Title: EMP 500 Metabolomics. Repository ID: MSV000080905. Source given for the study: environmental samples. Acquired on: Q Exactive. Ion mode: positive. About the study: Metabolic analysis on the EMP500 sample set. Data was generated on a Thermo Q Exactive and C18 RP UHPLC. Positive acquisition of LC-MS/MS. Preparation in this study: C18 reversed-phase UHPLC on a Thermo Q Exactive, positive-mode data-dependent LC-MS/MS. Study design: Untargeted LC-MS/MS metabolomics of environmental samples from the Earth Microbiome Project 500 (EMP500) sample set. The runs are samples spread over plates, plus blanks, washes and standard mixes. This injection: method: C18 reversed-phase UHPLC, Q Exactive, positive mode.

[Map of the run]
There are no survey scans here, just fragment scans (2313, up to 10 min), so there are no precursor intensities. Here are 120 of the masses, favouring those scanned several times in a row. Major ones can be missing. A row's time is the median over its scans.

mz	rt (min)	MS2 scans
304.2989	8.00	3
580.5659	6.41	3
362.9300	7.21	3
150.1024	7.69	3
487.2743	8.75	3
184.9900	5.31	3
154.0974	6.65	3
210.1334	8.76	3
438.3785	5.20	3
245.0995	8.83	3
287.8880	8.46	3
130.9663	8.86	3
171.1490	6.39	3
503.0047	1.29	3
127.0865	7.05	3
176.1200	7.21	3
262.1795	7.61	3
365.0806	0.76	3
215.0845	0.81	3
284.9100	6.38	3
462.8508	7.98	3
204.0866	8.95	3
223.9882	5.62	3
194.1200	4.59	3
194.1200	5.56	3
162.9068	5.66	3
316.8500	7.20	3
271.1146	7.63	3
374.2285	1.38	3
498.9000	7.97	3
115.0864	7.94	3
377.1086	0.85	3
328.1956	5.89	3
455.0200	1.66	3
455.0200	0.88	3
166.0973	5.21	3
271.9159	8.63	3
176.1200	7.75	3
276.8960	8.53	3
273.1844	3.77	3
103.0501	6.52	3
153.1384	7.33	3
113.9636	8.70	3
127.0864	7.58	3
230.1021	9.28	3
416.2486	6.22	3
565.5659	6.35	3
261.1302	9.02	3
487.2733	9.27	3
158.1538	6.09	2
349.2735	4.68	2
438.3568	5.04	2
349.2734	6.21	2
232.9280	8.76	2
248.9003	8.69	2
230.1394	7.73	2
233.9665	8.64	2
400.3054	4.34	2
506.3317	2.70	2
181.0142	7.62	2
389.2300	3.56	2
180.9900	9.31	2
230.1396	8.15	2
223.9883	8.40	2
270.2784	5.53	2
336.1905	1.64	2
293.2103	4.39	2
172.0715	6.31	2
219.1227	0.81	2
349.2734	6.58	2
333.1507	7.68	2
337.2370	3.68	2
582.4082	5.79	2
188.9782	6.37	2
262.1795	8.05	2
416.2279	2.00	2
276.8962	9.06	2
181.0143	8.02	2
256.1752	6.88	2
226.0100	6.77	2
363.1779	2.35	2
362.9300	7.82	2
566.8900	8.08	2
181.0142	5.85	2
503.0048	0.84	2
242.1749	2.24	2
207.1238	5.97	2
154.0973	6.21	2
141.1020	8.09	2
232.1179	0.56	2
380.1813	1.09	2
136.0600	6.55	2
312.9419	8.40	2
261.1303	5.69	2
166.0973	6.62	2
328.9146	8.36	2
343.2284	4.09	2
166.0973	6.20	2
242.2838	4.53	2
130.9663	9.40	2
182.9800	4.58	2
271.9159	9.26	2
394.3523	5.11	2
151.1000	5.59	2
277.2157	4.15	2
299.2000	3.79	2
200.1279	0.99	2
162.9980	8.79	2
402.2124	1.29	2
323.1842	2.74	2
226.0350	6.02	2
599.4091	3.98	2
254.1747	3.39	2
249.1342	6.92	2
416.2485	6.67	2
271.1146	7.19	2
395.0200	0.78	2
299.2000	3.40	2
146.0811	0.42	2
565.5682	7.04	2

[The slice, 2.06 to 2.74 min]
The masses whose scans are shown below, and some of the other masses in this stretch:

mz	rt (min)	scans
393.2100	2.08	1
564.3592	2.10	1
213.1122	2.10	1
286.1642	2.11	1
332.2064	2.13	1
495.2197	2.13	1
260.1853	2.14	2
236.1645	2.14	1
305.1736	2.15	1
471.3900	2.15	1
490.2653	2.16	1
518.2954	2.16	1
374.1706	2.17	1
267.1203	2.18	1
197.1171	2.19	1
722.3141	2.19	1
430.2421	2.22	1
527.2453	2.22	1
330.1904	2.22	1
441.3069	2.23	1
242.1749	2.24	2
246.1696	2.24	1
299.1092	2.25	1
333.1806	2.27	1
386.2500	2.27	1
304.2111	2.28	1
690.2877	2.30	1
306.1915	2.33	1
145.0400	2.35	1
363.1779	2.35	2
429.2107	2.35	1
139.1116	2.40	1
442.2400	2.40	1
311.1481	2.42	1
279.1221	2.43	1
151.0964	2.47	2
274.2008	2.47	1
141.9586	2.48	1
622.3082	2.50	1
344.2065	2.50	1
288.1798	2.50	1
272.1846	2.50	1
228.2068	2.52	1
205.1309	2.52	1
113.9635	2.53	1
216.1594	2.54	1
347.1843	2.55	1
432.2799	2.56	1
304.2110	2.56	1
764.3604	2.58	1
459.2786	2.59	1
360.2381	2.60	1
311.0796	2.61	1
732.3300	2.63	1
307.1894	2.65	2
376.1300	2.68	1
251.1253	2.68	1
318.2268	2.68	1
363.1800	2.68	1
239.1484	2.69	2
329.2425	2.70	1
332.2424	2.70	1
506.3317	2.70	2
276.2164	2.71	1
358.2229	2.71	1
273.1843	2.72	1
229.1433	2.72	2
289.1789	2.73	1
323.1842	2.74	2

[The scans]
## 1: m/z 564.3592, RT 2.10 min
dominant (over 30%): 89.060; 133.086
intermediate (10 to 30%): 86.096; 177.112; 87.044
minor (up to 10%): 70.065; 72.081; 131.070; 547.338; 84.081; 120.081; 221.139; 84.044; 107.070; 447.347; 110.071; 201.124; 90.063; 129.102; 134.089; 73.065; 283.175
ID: Assigned ions: 177.112 C8H17O4+, 133.086 C6H13O3+, 89.060 C4H9O2+, 87.044 C4H7O2+. The ion is C24H54NO13+. Likely class: Organooxygen compounds.

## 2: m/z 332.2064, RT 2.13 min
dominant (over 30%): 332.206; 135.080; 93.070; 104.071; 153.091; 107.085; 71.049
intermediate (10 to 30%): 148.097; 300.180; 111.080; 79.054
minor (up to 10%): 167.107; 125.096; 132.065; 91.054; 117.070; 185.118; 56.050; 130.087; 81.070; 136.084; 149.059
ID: Peaks explained: 153.091 C9H13O2+, 135.080 C9H11O+, 104.071 C4H10NO2+, 93.070 C7H9+. Tentative composition C16H30NO6+.

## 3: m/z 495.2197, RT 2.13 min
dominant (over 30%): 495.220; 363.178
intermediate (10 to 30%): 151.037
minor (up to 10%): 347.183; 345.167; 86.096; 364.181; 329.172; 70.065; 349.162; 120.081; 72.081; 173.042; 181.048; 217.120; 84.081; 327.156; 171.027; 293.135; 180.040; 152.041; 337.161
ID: Fragment formulas: 363.178 C18H28NaO6+, 151.037 C6H8NaO3+. Ion C23H36NaO10+, likely [M+Na]+ of C23H36O10; structure open.

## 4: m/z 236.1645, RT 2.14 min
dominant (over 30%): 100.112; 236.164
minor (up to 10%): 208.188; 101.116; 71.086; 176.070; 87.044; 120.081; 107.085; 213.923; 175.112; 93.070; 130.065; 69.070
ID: Ion C14H22NO2+, likely [M+H]+ of C14H21NO2; structure open. Likely class: Carboxylic acids and derivatives.
Possible structures for C14H21NO2 [M+H]+ (probability):
  3-(3-methylbutylamino)-2-phenylpropanoic acid, CC(C)CCNCC(C(=O)O)c1ccccc1 (12%)
  3-(2-methylbutylamino)-2-phenylpropanoic acid, CCC(C)CNCC(C(=O)O)c1ccccc1 (4%)
  3-(pentylamino)-2-phenylpropanoic acid, CCCCCNCC(C(=O)O)c1ccccc1 (3%)
  not listed (81%)

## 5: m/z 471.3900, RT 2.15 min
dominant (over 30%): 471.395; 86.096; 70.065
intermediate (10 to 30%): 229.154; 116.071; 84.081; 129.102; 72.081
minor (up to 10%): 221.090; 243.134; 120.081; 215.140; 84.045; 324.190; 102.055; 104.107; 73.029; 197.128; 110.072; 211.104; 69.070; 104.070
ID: By mass alone: 129.102 C6H13N2O+, 116.071 C5H10NO2+, 86.096 C5H12N+, 84.081 C5H10N+, 70.065 C4H8N+. Formula candidates: C25H51N4O4+, score 0.26.

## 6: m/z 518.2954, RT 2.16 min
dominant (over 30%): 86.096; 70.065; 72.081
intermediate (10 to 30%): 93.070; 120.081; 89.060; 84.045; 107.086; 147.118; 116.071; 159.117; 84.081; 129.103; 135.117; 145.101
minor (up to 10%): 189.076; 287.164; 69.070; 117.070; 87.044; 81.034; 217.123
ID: By mass alone: 120.081 C8H10N+, 93.070 C7H9+, 86.096 C5H12N+, 72.081 C4H10N+, 70.065 C4H8N+.

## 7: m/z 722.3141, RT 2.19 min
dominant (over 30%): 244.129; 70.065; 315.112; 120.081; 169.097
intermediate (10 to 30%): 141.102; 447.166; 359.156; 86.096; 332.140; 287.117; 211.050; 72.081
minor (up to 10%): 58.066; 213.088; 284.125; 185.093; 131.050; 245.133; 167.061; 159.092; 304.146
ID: By mass alone: 169.097 C8H13N2O2+, 141.102 C7H13N2O+, 120.081 C8H10N+, 86.096 C5H12N+, 70.065 C4H8N+.

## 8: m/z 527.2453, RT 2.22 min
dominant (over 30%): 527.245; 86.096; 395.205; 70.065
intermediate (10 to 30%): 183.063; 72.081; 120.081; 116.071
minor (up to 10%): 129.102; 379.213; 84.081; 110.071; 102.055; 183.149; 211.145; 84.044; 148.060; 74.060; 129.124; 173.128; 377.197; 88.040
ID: Losses from the precursor: C5H8O4 to 395.205. By mass alone: 120.081 C8H10N+, 116.071 C5H10NO2+, 86.096 C5H12N+, 72.081 C4H10N+, 70.065 C4H8N+.

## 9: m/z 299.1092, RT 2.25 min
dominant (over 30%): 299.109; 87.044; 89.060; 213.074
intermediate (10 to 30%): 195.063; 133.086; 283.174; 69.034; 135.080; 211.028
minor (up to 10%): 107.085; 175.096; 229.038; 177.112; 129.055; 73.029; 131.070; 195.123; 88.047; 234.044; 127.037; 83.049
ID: Ion C12H20NaO7+, likely [M+Na]+ of C12H20O7; structure open.

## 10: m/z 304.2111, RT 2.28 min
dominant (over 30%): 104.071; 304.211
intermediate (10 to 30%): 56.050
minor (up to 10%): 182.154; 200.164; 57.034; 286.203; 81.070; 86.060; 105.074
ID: Peaks explained: 182.154 C11H20NO+, 104.071 C4H10NO2+, 56.050 C3H6N+. Tentative composition C15H30NO5+.

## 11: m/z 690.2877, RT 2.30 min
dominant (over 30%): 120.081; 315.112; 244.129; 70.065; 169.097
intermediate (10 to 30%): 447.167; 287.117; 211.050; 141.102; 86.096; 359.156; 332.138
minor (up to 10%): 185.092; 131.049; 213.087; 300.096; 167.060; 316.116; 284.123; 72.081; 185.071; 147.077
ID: By mass alone: 169.097 C8H13N2O2+, 141.102 C7H13N2O+, 120.081 C8H10N+, 86.096 C5H12N+, 70.065 C4H8N+.

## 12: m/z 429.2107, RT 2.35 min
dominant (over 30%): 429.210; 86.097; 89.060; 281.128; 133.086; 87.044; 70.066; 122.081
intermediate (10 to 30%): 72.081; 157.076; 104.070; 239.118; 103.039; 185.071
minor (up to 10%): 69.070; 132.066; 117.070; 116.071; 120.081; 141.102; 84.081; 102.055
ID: By mass alone: 133.086 C6H13O3+, 89.060 C4H9O2+, 87.044 C4H7O2+, 86.097 C5H12N+, 70.066 C4H8N+.

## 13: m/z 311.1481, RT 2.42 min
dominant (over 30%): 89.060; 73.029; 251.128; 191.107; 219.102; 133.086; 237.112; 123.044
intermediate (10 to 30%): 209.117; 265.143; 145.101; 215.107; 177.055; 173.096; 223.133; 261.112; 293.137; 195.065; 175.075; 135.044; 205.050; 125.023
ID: Ion C16H23O6+, likely [M+H]+ of C16H22O6; structure open.

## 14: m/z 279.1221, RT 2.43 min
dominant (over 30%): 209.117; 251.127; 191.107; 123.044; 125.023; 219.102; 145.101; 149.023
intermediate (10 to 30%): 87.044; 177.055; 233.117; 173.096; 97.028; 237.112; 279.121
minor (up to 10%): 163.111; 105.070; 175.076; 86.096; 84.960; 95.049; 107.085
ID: Assigned product ions: 251.127 C14H19O4+, 209.117 C12H17O3+, 191.107 C12H15O2+, 123.044 C7H7O2+. The ion is C15H19O5+.

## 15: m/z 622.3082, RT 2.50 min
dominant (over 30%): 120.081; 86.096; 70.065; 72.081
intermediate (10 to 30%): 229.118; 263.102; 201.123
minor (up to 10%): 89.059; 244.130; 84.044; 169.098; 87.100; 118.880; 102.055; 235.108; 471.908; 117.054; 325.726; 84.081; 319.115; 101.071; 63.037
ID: Ion C29H44N5O10+, likely [M+H]+ of C29H43N5O10; structure open.

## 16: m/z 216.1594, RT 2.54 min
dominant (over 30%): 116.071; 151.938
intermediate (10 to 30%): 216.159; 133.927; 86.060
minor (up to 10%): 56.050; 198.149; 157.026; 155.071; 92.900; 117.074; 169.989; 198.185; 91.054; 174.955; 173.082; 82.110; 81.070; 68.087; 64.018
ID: Tentative composition C11H22NO3+. This scan alone may not settle the call.

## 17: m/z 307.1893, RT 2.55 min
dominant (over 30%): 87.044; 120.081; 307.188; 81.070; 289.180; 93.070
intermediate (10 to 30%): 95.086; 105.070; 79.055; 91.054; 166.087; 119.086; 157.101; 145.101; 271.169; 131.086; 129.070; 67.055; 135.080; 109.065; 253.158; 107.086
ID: Losses from the precursor: H2O to 289.180, 2 H2O to 271.169, 3 H2O to 253.158. By mass alone: 120.081 C8H10N+, 95.086 C7H11+, 93.070 C7H9+, 87.044 C4H7O2+, 81.070 C6H9+.

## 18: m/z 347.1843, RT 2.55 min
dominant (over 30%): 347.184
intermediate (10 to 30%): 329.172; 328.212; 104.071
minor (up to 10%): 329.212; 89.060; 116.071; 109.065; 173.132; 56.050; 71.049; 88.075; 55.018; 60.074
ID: Assigned ions: 173.132 C13H17+, 109.065 C7H9O+. Tentative composition C20H27O5+.

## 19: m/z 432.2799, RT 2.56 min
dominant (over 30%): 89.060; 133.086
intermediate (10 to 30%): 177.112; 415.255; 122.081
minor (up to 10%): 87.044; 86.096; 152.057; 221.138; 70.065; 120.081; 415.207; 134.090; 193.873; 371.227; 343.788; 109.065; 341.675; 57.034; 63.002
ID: Losses from the precursor: NH3 to 415.255. Assigned ions: 415.255 C18H39O10+, 177.112 C8H17O4+, 133.086 C6H13O3+, 89.060 C4H9O2+. Likely Nonaethylene glycol, OCCOCCOCCOCCOCCOCCOCCOCCOCCO (C18H38O10, [M+NH4]+). Likely class: Organooxygen compounds.
Possible structures for C18H38O10 [M+NH4]+ (probability):
  Nonaethylene glycol, OCCOCCOCCOCCOCCOCCOCCOCCOCCO (86%)
  not listed (14%)

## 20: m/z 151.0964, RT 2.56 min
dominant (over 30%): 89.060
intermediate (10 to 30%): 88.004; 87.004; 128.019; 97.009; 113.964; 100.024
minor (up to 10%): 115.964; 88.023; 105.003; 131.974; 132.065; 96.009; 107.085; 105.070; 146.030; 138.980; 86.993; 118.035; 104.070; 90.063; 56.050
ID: Likely Triethylene glycol, OCCOCCOCCO (C6H14O4, [M+H]+). Some main peaks are unassigned, so the spectrum may be mixed.

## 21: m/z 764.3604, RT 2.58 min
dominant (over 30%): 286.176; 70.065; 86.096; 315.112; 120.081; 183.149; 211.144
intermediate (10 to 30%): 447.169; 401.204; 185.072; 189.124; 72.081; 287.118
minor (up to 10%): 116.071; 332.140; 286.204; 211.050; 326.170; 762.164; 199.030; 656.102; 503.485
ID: By mass alone: 120.081 C8H10N+, 116.071 C5H10NO2+, 86.096 C5H12N+, 72.081 C4H10N+, 70.065 C4H8N+.

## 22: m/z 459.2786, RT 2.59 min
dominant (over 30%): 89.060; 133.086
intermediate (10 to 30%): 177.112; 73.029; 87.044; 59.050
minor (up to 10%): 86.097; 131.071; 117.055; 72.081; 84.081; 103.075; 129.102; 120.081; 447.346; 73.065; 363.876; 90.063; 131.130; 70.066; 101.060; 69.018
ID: Fragments: 177.112 C8H17O4+, 133.086 C6H13O3+, 89.060 C4H9O2+. [M+H]+ of C20H42O11; best candidate, uncertain: decaethylene glycol, OCCOCCOCCOCCOCCOCCOCCOCCOCCOCCO. Likely class: Organooxygen compounds.
Possible structures for C20H42O11 [M+H]+ (probability):
  decaethylene glycol, OCCOCCOCCOCCOCCOCCOCCOCCOCCOCCO (65%)
  not listed (35%)

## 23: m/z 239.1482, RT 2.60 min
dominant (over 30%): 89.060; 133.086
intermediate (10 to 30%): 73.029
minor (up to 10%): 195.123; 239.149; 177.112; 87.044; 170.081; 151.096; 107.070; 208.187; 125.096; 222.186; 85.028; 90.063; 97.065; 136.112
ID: Assigned ions: 195.123 C8H19O5+, 177.112 C8H17O4+, 133.086 C6H13O3+, 89.060 C4H9O2+, 73.029 C3H5O2+. Likely pentaethylene glycol, OCCOCCOCCOCCOCCO (C10H22O6, [M+H]+). Likely class: Organooxygen compounds.
Possible structures for C10H22O6 [M+H]+ (probability):
  pentaethylene glycol, OCCOCCOCCOCCOCCO (87%)
  not listed (13%)

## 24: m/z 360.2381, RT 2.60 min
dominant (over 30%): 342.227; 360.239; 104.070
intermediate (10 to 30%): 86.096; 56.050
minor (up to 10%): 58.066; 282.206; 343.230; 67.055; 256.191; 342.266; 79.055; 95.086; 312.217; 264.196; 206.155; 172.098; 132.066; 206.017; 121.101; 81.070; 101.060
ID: Losses from the precursor: H2O to 342.227. Tentative composition C18H34NO6+. This spectrum alone may not be enough to confirm it.

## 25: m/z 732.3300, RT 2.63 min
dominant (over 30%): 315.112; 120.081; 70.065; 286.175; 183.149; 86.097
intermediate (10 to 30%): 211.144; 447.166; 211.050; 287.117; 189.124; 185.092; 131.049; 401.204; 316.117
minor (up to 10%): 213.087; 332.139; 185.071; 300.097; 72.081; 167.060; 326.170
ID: By mass alone: 120.081 C8H10N+, 86.097 C5H12N+, 72.081 C4H10N+, 70.065 C4H8N+.

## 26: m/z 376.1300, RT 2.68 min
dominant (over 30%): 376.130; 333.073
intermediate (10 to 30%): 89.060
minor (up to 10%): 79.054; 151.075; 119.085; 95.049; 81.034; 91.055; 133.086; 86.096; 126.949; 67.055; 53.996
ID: By mass alone: 119.085 C9H11+, 95.049 C6H7O+, 89.060 C4H9O2+, 81.034 C5H5O+, 79.054 C6H7+.

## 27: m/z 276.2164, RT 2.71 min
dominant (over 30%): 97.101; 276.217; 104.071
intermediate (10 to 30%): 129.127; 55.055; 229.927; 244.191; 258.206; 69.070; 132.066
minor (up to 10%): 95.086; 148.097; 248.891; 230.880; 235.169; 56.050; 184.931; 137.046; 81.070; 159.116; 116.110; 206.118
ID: Peaks explained: 104.071 C4H10NO2+, 97.101 C7H13+. The ion is C14H30NO4+.

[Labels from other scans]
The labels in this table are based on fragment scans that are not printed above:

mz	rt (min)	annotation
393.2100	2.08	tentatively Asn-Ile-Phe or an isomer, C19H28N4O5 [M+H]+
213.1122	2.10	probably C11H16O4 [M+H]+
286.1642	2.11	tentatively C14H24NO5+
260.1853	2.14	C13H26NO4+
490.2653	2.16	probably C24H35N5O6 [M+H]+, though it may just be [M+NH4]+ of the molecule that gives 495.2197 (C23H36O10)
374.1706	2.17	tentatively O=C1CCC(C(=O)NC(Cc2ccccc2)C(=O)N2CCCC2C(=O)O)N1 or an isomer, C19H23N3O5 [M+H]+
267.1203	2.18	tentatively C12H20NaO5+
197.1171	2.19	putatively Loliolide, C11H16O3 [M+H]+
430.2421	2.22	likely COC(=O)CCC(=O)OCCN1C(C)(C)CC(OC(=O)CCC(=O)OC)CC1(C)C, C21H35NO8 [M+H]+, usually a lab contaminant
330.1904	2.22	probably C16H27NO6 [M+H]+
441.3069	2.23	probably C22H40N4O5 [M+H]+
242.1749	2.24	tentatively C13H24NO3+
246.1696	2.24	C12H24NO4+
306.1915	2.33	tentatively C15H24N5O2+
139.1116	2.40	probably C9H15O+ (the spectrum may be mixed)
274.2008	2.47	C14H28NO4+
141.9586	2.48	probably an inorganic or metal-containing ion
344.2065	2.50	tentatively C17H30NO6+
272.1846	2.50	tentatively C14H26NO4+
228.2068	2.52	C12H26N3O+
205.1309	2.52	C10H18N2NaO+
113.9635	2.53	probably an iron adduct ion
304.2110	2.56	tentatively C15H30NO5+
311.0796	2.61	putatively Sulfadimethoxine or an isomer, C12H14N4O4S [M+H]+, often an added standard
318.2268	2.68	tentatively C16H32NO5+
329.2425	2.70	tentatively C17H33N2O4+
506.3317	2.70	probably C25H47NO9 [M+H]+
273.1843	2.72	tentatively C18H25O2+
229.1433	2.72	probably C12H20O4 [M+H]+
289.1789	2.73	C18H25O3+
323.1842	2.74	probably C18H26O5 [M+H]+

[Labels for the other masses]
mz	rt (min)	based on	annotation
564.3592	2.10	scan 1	C24H54NO13+
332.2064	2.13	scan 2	tentatively C16H30NO6+
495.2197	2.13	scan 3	probably C23H36O10 [M+Na]+
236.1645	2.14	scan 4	probably C14H21NO2 [M+H]+
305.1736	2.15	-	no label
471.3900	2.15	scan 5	no label
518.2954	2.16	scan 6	no label
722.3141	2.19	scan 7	no label
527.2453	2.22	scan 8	no label
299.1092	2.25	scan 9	probably C12H20O7 [M+Na]+
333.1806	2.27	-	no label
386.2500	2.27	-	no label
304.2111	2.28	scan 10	tentatively C15H30NO5+
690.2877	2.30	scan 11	no label
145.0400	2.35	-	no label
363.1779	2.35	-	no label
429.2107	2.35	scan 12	no label
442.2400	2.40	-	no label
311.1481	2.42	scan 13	probably C16H22O6 [M+H]+
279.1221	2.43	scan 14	C15H19O5+
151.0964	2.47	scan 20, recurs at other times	likely Triethylene glycol, C6H14O4 [M+H]+ (the spectrum may be mixed), usually a lab contaminant (perhaps background, or a peak's tail)
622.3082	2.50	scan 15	probably C29H43N5O10 [M+H]+
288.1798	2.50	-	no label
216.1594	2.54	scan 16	tentatively C11H22NO3+
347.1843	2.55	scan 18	tentatively C20H27O5+
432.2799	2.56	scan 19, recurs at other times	likely Nonaethylene glycol, C18H38O10 [M+NH4]+, usually a lab contaminant (perhaps background, or a peak's tail)
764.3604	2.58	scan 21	no label
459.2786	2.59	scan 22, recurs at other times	tentatively decaethylene glycol, C20H42O11 [M+H]+, usually a lab contaminant (perhaps background, or a peak's tail)
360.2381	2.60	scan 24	tentatively C18H34NO6+
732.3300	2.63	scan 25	no label
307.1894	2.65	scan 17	no label
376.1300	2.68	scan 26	no label
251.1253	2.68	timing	probably [M+Na]+ of the molecule that gives 229.1433 (C12H20O4)
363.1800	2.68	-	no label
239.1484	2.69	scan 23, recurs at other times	likely pentaethylene glycol, C10H22O6 [M+H]+, usually a lab contaminant (perhaps background, or a peak's tail)
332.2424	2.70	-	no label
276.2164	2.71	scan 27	C14H30NO4+
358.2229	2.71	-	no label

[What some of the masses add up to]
- At 2.72 min, 2 masses probably come from one molecule, C12H20O4: 229.1433 [M+H]+ and 251.1253 [M+Na]+.